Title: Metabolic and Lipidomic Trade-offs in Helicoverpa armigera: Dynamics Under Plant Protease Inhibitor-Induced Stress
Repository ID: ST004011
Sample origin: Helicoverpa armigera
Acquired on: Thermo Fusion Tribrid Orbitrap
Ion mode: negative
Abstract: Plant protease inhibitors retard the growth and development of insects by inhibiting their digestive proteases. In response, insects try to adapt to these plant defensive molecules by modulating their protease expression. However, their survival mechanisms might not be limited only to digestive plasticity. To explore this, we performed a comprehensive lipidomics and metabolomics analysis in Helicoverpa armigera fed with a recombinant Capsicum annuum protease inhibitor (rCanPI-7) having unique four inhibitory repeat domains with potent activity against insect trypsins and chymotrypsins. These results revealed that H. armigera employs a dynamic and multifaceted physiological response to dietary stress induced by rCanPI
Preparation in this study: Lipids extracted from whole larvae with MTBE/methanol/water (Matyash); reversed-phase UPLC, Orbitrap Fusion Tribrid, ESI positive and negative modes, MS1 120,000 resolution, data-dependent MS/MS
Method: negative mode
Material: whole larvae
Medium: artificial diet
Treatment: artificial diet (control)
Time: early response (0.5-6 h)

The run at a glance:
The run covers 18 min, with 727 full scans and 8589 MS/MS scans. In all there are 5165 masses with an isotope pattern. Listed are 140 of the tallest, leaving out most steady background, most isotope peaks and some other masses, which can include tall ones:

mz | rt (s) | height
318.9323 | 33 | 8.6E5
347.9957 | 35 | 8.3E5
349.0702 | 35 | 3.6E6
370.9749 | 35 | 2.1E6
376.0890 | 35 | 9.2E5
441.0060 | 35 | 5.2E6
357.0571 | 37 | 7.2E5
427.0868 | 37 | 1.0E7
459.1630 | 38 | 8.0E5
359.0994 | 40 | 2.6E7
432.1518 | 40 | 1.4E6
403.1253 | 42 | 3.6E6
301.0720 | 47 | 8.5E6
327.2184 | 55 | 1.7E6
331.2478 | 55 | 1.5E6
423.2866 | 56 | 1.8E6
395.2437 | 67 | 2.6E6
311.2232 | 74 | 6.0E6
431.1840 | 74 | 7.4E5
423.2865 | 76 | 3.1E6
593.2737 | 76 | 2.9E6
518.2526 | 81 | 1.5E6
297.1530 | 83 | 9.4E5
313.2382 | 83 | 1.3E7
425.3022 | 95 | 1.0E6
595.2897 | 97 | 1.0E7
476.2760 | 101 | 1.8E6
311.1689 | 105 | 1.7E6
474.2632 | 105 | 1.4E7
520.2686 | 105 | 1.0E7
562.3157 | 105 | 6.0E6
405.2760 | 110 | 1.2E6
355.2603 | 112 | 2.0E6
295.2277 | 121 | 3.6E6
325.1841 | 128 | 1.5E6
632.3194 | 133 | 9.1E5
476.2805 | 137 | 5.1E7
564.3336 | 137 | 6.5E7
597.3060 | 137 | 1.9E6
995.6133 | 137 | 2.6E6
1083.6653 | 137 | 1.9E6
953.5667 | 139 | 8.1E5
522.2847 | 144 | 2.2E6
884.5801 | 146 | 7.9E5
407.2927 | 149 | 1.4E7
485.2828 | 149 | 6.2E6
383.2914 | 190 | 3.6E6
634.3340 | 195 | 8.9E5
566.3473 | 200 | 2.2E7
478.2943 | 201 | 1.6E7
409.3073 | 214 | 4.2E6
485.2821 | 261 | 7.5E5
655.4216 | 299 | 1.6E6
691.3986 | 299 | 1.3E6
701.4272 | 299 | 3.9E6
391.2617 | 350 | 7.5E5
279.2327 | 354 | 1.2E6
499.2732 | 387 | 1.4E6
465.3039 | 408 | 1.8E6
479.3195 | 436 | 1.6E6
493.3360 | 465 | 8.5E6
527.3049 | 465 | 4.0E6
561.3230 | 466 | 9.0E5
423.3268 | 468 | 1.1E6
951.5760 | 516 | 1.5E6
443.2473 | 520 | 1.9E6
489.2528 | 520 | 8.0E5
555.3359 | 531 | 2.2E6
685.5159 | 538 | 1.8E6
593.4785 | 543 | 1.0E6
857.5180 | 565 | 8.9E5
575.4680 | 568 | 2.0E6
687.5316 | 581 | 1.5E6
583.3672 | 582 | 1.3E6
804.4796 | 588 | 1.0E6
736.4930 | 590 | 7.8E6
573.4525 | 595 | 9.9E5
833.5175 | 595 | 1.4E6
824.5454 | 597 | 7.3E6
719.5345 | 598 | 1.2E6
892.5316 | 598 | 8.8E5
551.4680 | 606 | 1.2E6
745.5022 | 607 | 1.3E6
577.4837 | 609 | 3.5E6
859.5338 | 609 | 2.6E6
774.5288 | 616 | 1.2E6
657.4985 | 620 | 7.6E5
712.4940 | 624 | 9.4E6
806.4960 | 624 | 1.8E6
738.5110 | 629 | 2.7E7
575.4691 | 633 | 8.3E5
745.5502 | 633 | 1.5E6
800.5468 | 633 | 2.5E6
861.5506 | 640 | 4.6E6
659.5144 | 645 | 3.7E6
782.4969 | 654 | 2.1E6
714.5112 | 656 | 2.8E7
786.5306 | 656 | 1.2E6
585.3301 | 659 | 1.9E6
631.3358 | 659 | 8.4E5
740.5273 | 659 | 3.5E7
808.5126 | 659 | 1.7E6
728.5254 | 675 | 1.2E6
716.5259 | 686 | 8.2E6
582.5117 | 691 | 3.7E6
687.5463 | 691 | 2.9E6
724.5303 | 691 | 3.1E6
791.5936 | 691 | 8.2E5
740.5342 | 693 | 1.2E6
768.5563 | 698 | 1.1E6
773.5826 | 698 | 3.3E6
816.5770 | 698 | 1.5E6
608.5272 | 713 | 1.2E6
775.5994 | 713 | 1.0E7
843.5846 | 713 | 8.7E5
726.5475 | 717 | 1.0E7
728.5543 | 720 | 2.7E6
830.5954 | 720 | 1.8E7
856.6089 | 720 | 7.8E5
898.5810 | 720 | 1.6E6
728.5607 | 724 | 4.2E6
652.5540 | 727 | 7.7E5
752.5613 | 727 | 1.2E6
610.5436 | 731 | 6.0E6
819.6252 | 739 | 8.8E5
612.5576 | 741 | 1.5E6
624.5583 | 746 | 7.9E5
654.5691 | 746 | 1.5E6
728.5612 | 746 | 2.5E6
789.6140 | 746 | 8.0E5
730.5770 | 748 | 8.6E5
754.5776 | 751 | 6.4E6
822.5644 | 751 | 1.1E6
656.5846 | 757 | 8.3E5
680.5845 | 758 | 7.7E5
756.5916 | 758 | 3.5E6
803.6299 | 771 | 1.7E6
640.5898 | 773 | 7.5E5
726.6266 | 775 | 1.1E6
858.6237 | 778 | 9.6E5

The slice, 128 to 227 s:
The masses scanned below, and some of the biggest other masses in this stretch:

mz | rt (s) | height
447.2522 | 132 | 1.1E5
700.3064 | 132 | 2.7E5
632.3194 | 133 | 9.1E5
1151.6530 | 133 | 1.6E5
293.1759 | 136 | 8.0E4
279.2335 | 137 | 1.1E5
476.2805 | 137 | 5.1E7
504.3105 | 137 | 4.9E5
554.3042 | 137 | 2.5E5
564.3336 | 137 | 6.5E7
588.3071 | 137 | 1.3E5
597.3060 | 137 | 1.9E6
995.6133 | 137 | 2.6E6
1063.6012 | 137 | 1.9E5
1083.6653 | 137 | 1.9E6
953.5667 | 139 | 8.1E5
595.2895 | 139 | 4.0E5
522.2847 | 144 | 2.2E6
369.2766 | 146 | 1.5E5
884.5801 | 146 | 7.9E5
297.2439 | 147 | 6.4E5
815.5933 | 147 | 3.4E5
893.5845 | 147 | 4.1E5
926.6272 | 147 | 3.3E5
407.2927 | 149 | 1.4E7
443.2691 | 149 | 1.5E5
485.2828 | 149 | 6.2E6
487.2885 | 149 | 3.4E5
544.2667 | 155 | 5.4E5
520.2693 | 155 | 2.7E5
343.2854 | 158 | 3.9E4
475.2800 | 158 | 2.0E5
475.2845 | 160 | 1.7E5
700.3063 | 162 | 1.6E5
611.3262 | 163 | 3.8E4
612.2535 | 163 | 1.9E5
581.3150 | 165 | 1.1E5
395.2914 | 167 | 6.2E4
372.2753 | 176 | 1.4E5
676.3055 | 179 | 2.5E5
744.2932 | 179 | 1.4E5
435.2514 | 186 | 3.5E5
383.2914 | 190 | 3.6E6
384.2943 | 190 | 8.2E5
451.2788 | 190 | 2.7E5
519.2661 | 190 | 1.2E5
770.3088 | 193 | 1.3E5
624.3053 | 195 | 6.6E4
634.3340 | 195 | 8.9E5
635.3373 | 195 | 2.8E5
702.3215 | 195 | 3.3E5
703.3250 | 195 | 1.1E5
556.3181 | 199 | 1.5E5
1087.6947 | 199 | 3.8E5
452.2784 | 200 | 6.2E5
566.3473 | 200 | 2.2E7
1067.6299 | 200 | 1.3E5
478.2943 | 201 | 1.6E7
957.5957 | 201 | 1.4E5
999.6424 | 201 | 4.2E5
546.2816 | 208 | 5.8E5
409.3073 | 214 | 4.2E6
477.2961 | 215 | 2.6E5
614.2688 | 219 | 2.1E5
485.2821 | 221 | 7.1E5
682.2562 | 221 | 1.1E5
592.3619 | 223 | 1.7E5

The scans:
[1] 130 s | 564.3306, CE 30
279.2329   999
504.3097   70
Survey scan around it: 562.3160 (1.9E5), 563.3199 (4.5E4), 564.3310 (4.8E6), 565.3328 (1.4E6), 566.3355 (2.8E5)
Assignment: Likely formula C26H50NO7P ([M+HCOO]-, ion C27H51NO9P-).
Peaks: m/z 504.3097 C25H47NO7P-; m/z 279.2329 C18H31O2-

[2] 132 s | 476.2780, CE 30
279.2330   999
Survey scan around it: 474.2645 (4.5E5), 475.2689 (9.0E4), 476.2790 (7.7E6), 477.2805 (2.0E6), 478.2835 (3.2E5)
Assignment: Likely formula C23H44NO7P ([M-H]-, ion C23H43NO7P-).
Peaks: m/z 279.2330 C18H31O2-

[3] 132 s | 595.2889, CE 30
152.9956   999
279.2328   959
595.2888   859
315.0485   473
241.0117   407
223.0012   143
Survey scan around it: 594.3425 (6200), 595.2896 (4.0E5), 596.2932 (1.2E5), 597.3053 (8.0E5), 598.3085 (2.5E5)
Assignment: lysophosphatidylinositol; LPI 18:2; C27H49O12P; [M-H]-.
Peaks: m/z 595.2888 precursor; m/z 315.0485 C9H16O10P-; m/z 279.2328 C18H31O2-; m/z 241.0117 C6H10O8P-; m/z 223.0012 C6H8O7P-; m/z 152.9956 C3H6O5P-

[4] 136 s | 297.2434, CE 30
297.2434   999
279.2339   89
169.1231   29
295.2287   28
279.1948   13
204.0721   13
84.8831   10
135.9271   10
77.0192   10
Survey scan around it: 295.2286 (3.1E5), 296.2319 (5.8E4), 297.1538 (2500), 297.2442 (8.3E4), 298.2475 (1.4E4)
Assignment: The ion is C18H33O3-.
Peaks: m/z 297.2434 precursor; m/z 279.2339 C18H31O2-; m/z 169.1231 C10H17O2-

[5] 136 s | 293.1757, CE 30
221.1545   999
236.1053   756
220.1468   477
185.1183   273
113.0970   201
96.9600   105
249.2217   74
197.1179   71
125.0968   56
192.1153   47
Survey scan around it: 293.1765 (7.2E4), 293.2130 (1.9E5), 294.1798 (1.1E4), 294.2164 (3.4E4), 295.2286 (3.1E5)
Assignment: Likely formula C17H26O4 ([M-H]-, ion C17H25O4-).
Peaks: m/z 236.1053 C13H16O4-•; m/z 221.1545 C14H21O2-; m/z 220.1468 C14H20O2-•; m/z 197.1179 C11H17O3-; m/z 185.1183 C10H17O3-; m/z 125.0968 C8H13O-; m/z 113.0970 C7H13O-
Candidates for C17H26O4 [M-H]-, with the chance of each: CC(C)(C)C1=CC(O)(CCC(=O)O)C=C(C(C)(C)C)C1=O (29%); (3,5-ditert-butyl-4-hydroxyphenyl) 3-hydroxypropanoate, CC(C)(C)c1cc(OC(=O)CCO)cc(C(C)(C)C)c1O (4%); ethyl 2,5-ditert-butyl-3,4-dihydroxybenzoate, CCOC(=O)c1cc(C(C)(C)C)c(O)c(O)c1C(C)(C)C (4%); not listed (63%)

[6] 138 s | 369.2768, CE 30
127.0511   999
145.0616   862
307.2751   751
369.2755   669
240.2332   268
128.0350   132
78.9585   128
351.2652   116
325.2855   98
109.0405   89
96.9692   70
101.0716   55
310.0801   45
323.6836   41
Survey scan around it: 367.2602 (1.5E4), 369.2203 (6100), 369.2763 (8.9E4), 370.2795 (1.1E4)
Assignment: Likely formula C20H38N2O4 ([M-H]-, ion C20H37N2O4-). Class: Carboxylic acids and derivatives.
Peaks: m/z 369.2755 precursor; m/z 351.2652 C20H35N2O3-; m/z 325.2855 C19H37N2O2-; m/z 307.2751 C19H35N2O-; m/z 240.2332 C15H30NO-; m/z 145.0616 C5H9N2O3-; m/z 128.0350 C5H6NO3-; m/z 127.0511 C5H7N2O2-; m/z 109.0405 C5H5N2O-; m/z 101.0716 C4H9N2O-
Candidates for C20H38N2O4 [M-H]-, with the chance of each: 5-amino-5-oxo-2-(pentadecanoylamino)pentanoic acid, CCCCCCCCCCCCCCC(=O)NC(CCC(N)=O)C(=O)O (in silico) (17%); not listed (83%)

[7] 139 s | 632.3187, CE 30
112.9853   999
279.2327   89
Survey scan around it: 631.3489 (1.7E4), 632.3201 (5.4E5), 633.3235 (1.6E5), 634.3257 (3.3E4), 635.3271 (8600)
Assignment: Comes out with scan 1, and together they fit one molecule, C26H50NO7P, as [M+HCOO]- there and [M+HCOO+HCOONa]- here. The ion is then C28H52NNaO11P-.
Peaks: m/z 279.2327 C18H31O2-; m/z 112.9853 C2H2NaO4-

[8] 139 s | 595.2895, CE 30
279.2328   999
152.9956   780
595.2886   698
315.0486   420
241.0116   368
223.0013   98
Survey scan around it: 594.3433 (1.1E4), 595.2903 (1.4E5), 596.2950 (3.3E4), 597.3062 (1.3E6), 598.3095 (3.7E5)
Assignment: LPI 18:2, C27H49O12P, [M-H]-; lysophosphatidylinositol by its class-specific fragments.
Peaks: m/z 595.2886 precursor; m/z 315.0486 C9H16O10P-; m/z 279.2328 C18H31O2-; m/z 241.0116 C6H10O8P-; m/z 223.0013 C6H8O7P-; m/z 152.9956 C3H6O5P-

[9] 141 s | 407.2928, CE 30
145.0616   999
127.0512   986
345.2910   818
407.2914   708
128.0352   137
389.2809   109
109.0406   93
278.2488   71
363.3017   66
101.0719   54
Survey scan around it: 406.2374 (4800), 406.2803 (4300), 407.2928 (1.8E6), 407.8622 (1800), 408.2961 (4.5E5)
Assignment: The ion is C23H39N2O4-.
Peaks: m/z 407.2914 precursor; m/z 389.2809 C23H37N2O3-; m/z 363.3017 C22H39N2O2-; m/z 345.2910 C22H37N2O-; m/z 278.2488 C18H32NO-; m/z 145.0616 C5H9N2O3-; m/z 128.0352 C5H6NO3-; m/z 127.0512 C5H7N2O2-; m/z 109.0406 C5H5N2O-; m/z 101.0719 C4H9N2O-

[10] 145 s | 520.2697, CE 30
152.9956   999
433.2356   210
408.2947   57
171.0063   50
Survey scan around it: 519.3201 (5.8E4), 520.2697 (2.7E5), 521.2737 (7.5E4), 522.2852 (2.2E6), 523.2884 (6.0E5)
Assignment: The ion is C24H43NO9P-.
Peaks: m/z 433.2356 C21H38O7P-; m/z 171.0063 C3H8O6P-; m/z 152.9956 C3H6O5P-

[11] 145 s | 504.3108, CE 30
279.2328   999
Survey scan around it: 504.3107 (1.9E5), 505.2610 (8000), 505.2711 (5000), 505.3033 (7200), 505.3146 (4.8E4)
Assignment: Likely formula C25H48NO7P ([M-H]-, ion C25H47NO7P-).
Peaks: m/z 279.2328 C18H31O2-
Candidates for C25H48NO7P [M-H]-, with the chance of each: CCCCCC=CCC=CCCCCCCCC(=O)OCC(O)COP(=O)(O)OCCN(C)C (in silico) (13%); CCCCCC=CCC=CCCCCCCCC(=O)OC(CO)COP(=O)(O)OCCN(C)C (13%); not listed (74%)

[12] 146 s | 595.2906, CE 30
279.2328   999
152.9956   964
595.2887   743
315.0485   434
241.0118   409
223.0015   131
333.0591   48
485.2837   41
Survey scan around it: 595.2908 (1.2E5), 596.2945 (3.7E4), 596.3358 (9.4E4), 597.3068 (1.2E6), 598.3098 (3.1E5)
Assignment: Fragments are those of a lysophosphatidylinositol. Mass fits LPI 18:2, C27H49O12P, as [M-H]-.
Peaks: m/z 595.2887 precursor; m/z 333.0591 C9H18O11P-; m/z 315.0485 C9H16O10P-; m/z 279.2328 C18H31O2-; m/z 241.0118 C6H10O8P-; m/z 223.0015 C6H8O7P-; m/z 152.9956 C3H6O5P-

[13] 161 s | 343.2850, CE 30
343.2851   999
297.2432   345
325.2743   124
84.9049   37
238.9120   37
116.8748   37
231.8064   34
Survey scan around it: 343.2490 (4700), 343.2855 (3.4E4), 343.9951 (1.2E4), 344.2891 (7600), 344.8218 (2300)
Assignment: The ion is C20H39O4-.
Peaks: m/z 343.2851 precursor; m/z 325.2743 C20H37O3-; m/z 297.2432 C18H33O3-
Candidates for C20H40O4 [M-H]-, with the chance of each: ethyl 10,18-dihydroxyoctadecanoate, CCOC(=O)CCCCCCCCC(O)CCCCCCCCO (12%); 10,20-Dihydroxyeicosanoic acid, O=C(O)CCCCCCCCC(O)CCCCCCCCCCO (6%); ethyl 9,18-dihydroxyoctadecanoate, CCOC(=O)CCCCCCCC(O)CCCCCCCCCO (5%); not listed (77%)

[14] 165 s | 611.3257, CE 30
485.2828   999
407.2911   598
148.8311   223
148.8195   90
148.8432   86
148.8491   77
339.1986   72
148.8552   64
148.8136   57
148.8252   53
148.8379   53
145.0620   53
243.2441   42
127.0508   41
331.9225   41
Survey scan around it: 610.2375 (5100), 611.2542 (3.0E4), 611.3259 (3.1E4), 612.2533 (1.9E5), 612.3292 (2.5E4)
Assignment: Not annotated.

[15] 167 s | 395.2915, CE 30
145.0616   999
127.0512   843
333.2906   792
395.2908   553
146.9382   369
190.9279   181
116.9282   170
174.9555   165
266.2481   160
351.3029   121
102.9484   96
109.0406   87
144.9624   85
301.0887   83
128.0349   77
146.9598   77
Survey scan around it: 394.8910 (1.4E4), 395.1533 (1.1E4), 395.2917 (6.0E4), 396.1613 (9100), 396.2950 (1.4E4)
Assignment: Likely formula C22H40N2O4 ([M-H]-, ion C22H39N2O4-). Class: Carboxylic acids and derivatives.
Peaks: m/z 395.2908 precursor; m/z 351.3029 C21H39N2O2-; m/z 333.2906 C21H37N2O-; m/z 266.2481 C17H32NO-; m/z 145.0616 C5H9N2O3-; m/z 128.0349 C5H6NO3-; m/z 127.0512 C5H7N2O2-; m/z 109.0406 C5H5N2O-

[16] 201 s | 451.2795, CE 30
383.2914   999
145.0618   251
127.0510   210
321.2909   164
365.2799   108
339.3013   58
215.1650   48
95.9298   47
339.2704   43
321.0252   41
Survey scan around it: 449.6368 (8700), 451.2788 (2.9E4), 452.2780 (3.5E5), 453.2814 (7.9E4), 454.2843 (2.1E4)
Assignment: Likely Gln-C16:0, CCCCCCCCCCCCCCCC(=O)NC(CCC(N)=O)C(=O)O or a close isomer (C21H40N2O4, [M-H+HCOONa]-). Another ion of the same compound would help confirm this.
Peaks: m/z 383.2914 C21H39N2O4-; m/z 339.3013 C20H39N2O2-; m/z 321.2909 C20H37N2O-; m/z 215.1650 C12H23O3-; m/z 145.0618 C5H9N2O3-; m/z 127.0510 C5H7N2O2-

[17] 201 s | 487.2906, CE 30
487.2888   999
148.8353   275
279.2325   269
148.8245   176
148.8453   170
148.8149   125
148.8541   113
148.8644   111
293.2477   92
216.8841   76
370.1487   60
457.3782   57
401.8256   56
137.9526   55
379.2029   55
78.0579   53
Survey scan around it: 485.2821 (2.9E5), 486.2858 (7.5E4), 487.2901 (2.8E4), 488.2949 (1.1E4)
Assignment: Tentative composition C25H43O9-. This scan alone may not settle the call.

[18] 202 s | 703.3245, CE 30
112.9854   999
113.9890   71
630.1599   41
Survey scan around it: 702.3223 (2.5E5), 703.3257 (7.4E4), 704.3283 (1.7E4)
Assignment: Ranked ion formulas (unconfirmed): C40H46ClF2N4O3- 0.83. If right, neutral C40H47ClF2N4O3, [M-H]-.

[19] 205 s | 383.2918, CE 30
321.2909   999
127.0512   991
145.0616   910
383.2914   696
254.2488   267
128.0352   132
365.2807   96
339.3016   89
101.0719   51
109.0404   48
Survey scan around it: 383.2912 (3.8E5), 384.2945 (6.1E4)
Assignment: Comes out with scan 16, and together they fit one molecule, C21H40N2O4, as [M-H+HCOONa]- there and [M-H]- here. Likely Gln-C16:0, CCCCCCCCCCCCCCCC(=O)NC(CCC(N)=O)C(=O)O or a close isomer (C21H40N2O4, [M-H]-). Class: Carboxylic acids and derivatives.
Peaks: m/z 383.2914 precursor; m/z 365.2807 C21H37N2O3-; m/z 339.3016 C20H39N2O2-; m/z 321.2909 C20H37N2O-; m/z 254.2488 C16H32NO-; m/z 145.0616 C5H9N2O3-; m/z 128.0352 C5H6NO3-; m/z 127.0512 C5H7N2O2-; m/z 109.0404 C5H5N2O-; m/z 101.0719 C4H9N2O-

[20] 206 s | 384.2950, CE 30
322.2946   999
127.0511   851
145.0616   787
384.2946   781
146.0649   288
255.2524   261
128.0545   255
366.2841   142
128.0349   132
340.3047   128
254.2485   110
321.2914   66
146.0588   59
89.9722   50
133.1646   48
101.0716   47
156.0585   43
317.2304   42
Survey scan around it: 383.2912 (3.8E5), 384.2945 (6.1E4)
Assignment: The ion is C21H39N2O4-. The selected precursor is its M+1 isotope peak.

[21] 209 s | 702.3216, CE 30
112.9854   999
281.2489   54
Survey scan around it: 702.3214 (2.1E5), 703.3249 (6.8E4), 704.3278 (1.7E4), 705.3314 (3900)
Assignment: No annotation.

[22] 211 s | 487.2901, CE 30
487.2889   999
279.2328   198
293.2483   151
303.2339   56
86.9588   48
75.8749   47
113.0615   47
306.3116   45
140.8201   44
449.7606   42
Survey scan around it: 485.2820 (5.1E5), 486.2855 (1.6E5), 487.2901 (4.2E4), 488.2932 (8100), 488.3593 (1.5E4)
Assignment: Tentative composition C25H43O9-. This scan alone may not settle the call.
Peaks: m/z 487.2889 precursor; m/z 303.2339 C20H31O2-; m/z 293.2483 C19H33O2-; m/z 279.2328 C18H31O2-; m/z 113.0615 C6H9O2-

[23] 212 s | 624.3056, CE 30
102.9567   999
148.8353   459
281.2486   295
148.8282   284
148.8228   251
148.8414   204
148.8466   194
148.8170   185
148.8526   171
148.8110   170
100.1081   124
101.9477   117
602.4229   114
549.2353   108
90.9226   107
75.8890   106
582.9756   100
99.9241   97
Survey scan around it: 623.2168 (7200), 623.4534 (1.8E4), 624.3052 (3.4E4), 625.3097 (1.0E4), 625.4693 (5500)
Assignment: Tentative composition C27H53ClNNaO9P-. Another ion of the same compound would help confirm this. Much of the strong signal is not assigned to this ion.

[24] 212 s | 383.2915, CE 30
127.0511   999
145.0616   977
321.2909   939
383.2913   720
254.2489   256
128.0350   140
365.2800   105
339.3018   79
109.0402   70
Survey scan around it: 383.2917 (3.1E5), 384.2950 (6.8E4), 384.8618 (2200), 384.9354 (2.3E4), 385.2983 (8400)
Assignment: Elutes with scan 16, and together they fit one molecule, C21H40N2O4, as [M-H+HCOONa]- there and [M-H]- here. Likely Gln-C16:0, CCCCCCCCCCCCCCCC(=O)NC(CCC(N)=O)C(=O)O or a close isomer (C21H40N2O4, [M-H]-). Class: Carboxylic acids and derivatives.
Peaks: m/z 383.2913 precursor; m/z 365.2800 C21H37N2O3-; m/z 339.3018 C20H39N2O2-; m/z 321.2909 C20H37N2O-; m/z 254.2489 C16H32NO-; m/z 145.0616 C5H9N2O3-; m/z 128.0350 C5H6NO3-; m/z 127.0511 C5H7N2O2-; m/z 109.0402 C5H5N2O-

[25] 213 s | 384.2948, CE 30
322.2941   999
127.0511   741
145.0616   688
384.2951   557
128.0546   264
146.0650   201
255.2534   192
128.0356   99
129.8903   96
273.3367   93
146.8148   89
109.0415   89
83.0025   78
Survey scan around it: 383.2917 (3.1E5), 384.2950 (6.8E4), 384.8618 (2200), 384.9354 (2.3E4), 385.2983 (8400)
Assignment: The ion is C21H39N2O4-. The selected precursor is its M+1 isotope peak.

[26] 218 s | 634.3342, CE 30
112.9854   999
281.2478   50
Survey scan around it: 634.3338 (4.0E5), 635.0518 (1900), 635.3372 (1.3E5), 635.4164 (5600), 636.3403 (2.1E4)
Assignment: Tentative composition C28H54NNaO11P-. Another ion of the same compound would help confirm this.
Peaks: m/z 281.2478 C18H33O2-; m/z 112.9854 C2H2NaO4-

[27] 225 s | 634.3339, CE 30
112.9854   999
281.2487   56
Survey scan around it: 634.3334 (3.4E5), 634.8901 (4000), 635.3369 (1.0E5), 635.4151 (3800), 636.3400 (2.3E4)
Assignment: Tentative composition C28H54NNaO11P-. Another ion of the same compound would help confirm this.
Peaks: m/z 281.2487 C18H33O2-; m/z 112.9854 C2H2NaO4-

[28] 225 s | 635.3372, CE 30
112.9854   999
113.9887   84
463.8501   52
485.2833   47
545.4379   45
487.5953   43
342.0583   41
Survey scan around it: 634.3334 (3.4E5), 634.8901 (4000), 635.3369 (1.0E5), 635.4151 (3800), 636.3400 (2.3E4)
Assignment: Ranked ion formulas (unconfirmed): C25H55N4O10S2- 0.19.

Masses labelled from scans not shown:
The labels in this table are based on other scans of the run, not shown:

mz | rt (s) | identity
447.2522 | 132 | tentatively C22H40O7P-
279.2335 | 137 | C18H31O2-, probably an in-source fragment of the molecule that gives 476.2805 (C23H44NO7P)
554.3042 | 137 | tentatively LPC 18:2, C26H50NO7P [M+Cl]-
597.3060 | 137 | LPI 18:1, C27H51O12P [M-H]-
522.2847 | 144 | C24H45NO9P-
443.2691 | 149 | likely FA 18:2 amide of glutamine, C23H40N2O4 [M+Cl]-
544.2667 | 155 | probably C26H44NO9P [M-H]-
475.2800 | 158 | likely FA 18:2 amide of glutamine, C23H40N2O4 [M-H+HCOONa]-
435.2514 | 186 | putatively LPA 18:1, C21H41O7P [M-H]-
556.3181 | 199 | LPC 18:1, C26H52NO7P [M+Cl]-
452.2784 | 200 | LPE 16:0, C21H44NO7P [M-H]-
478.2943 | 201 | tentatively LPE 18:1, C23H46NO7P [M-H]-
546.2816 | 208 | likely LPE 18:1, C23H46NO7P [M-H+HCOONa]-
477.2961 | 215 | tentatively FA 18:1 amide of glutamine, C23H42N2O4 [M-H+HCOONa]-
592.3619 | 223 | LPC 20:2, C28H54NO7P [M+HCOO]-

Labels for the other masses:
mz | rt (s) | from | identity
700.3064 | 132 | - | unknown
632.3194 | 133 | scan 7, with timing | probably C28H52NNaO11P-, though it may just be [M+CF3COO]- of the molecule that gives 554.3042 (tentatively LPC 18:2)
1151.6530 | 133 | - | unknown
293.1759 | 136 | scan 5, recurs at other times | probably C17H26O4 [M-H]- (perhaps background, or a peak's tail)
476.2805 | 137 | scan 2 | probably C23H44NO7P [M-H]-
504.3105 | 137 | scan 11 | probably C25H48NO7P [M-H]-
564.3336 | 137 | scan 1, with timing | probably [M+HCOO]- of the molecule that gives 554.3042 (tentatively LPC 18:2)
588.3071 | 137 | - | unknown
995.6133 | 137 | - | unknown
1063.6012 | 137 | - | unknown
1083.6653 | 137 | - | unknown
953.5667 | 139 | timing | probably [2M-H]- of the molecule that gives 476.2805 (C23H44NO7P)
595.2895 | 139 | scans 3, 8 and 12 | LPI 18:2, C27H49O12P [M-H]-
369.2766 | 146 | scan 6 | probably C20H38N2O4 [M-H]-
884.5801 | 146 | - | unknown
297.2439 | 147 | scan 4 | C18H33O3-
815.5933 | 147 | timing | probably [2M-H]- of the molecule that gives 443.2691 (likely FA 18:2 amide of glutamine)
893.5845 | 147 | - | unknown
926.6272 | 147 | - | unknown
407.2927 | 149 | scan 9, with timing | probably [M-H]- of the molecule that gives 443.2691 (likely FA 18:2 amide of glutamine)
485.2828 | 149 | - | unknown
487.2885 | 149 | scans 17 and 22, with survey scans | probably an isotope peak of 485.2828, and not the ion that its scan alone suggests
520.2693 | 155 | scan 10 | C24H43NO9P-
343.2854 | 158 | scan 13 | C20H39O4-
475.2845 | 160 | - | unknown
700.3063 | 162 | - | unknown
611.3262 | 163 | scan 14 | unknown
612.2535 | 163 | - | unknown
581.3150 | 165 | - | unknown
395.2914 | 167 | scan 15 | probably C22H40N2O4 [M-H]-
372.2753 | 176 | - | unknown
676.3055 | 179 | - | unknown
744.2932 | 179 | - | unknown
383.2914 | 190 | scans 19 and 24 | likely Gln-C16:0 or an isomer, C21H40N2O4 [M-H]-
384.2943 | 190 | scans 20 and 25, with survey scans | probably an isotope peak of 383.2914
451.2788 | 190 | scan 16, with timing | probably [M-H+HCOONa]- of the molecule that gives 383.2914 (likely Gln-C16:0 or an isomer)
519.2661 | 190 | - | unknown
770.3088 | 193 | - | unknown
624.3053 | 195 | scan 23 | tentatively C27H53ClNNaO9P- (the spectrum may be mixed)
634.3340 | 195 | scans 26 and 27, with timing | tentatively C28H54NNaO11P-, though it may just be [M+CF3COO]- of the molecule that gives 556.3181 (LPC 18:1)
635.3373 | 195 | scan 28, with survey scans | probably an isotope peak of 634.3340
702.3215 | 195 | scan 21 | unknown
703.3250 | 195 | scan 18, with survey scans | probably an isotope peak of 702.3215
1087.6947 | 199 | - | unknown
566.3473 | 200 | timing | probably [M+HCOO]- of the molecule that gives 556.3181 (LPC 18:1)
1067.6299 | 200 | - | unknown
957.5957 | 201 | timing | probably [2M-H]- of the molecule that gives 478.2943 (tentatively LPE 18:1)
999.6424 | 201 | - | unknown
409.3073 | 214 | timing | probably [M-H]- of the molecule that gives 477.2961 (tentatively FA 18:1 amide of glutamine)
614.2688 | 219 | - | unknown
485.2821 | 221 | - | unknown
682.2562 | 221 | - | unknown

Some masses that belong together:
- At 137 s, 2 masses probably come from one molecule, tentatively LPC 18:2 (C26H50NO7P): 554.3042 [M+Cl]- and 564.3336 [M+HCOO]-.
- At 137 s, 3 masses probably come from one molecule, C23H44NO7P: 476.2805 [M-H]-, 953.5667 [2M-H]- and 279.2335 fragment.
- At 149 s, 3 masses probably come from one molecule, likely FA 18:2 amide of glutamine (C23H40N2O4): 443.2691 [M+Cl]-, 407.2927 [M-H]- and 815.5933 [2M-H]-.
- At 190 s, 2 masses probably come from one molecule, likely Gln-C16:0 or an isomer (C21H40N2O4): 383.2914 [M-H]- and 451.2788 [M-H+HCOONa]-.
- At 199 s, 2 masses probably come from one molecule, LPC 18:1 (C26H52NO7P): 556.3181 [M+Cl]- and 566.3473 [M+HCOO]-.
- At 201 s, 2 masses probably come from one molecule, tentatively LPE 18:1 (C23H46NO7P): 478.2943 [M-H]- and 957.5957 [2M-H]-.
- At 215 s, 2 masses probably come from one molecule, tentatively FA 18:1 amide of glutamine (C23H42N2O4): 477.2961 [M-H+HCOONa]- and 409.3073 [M-H]-.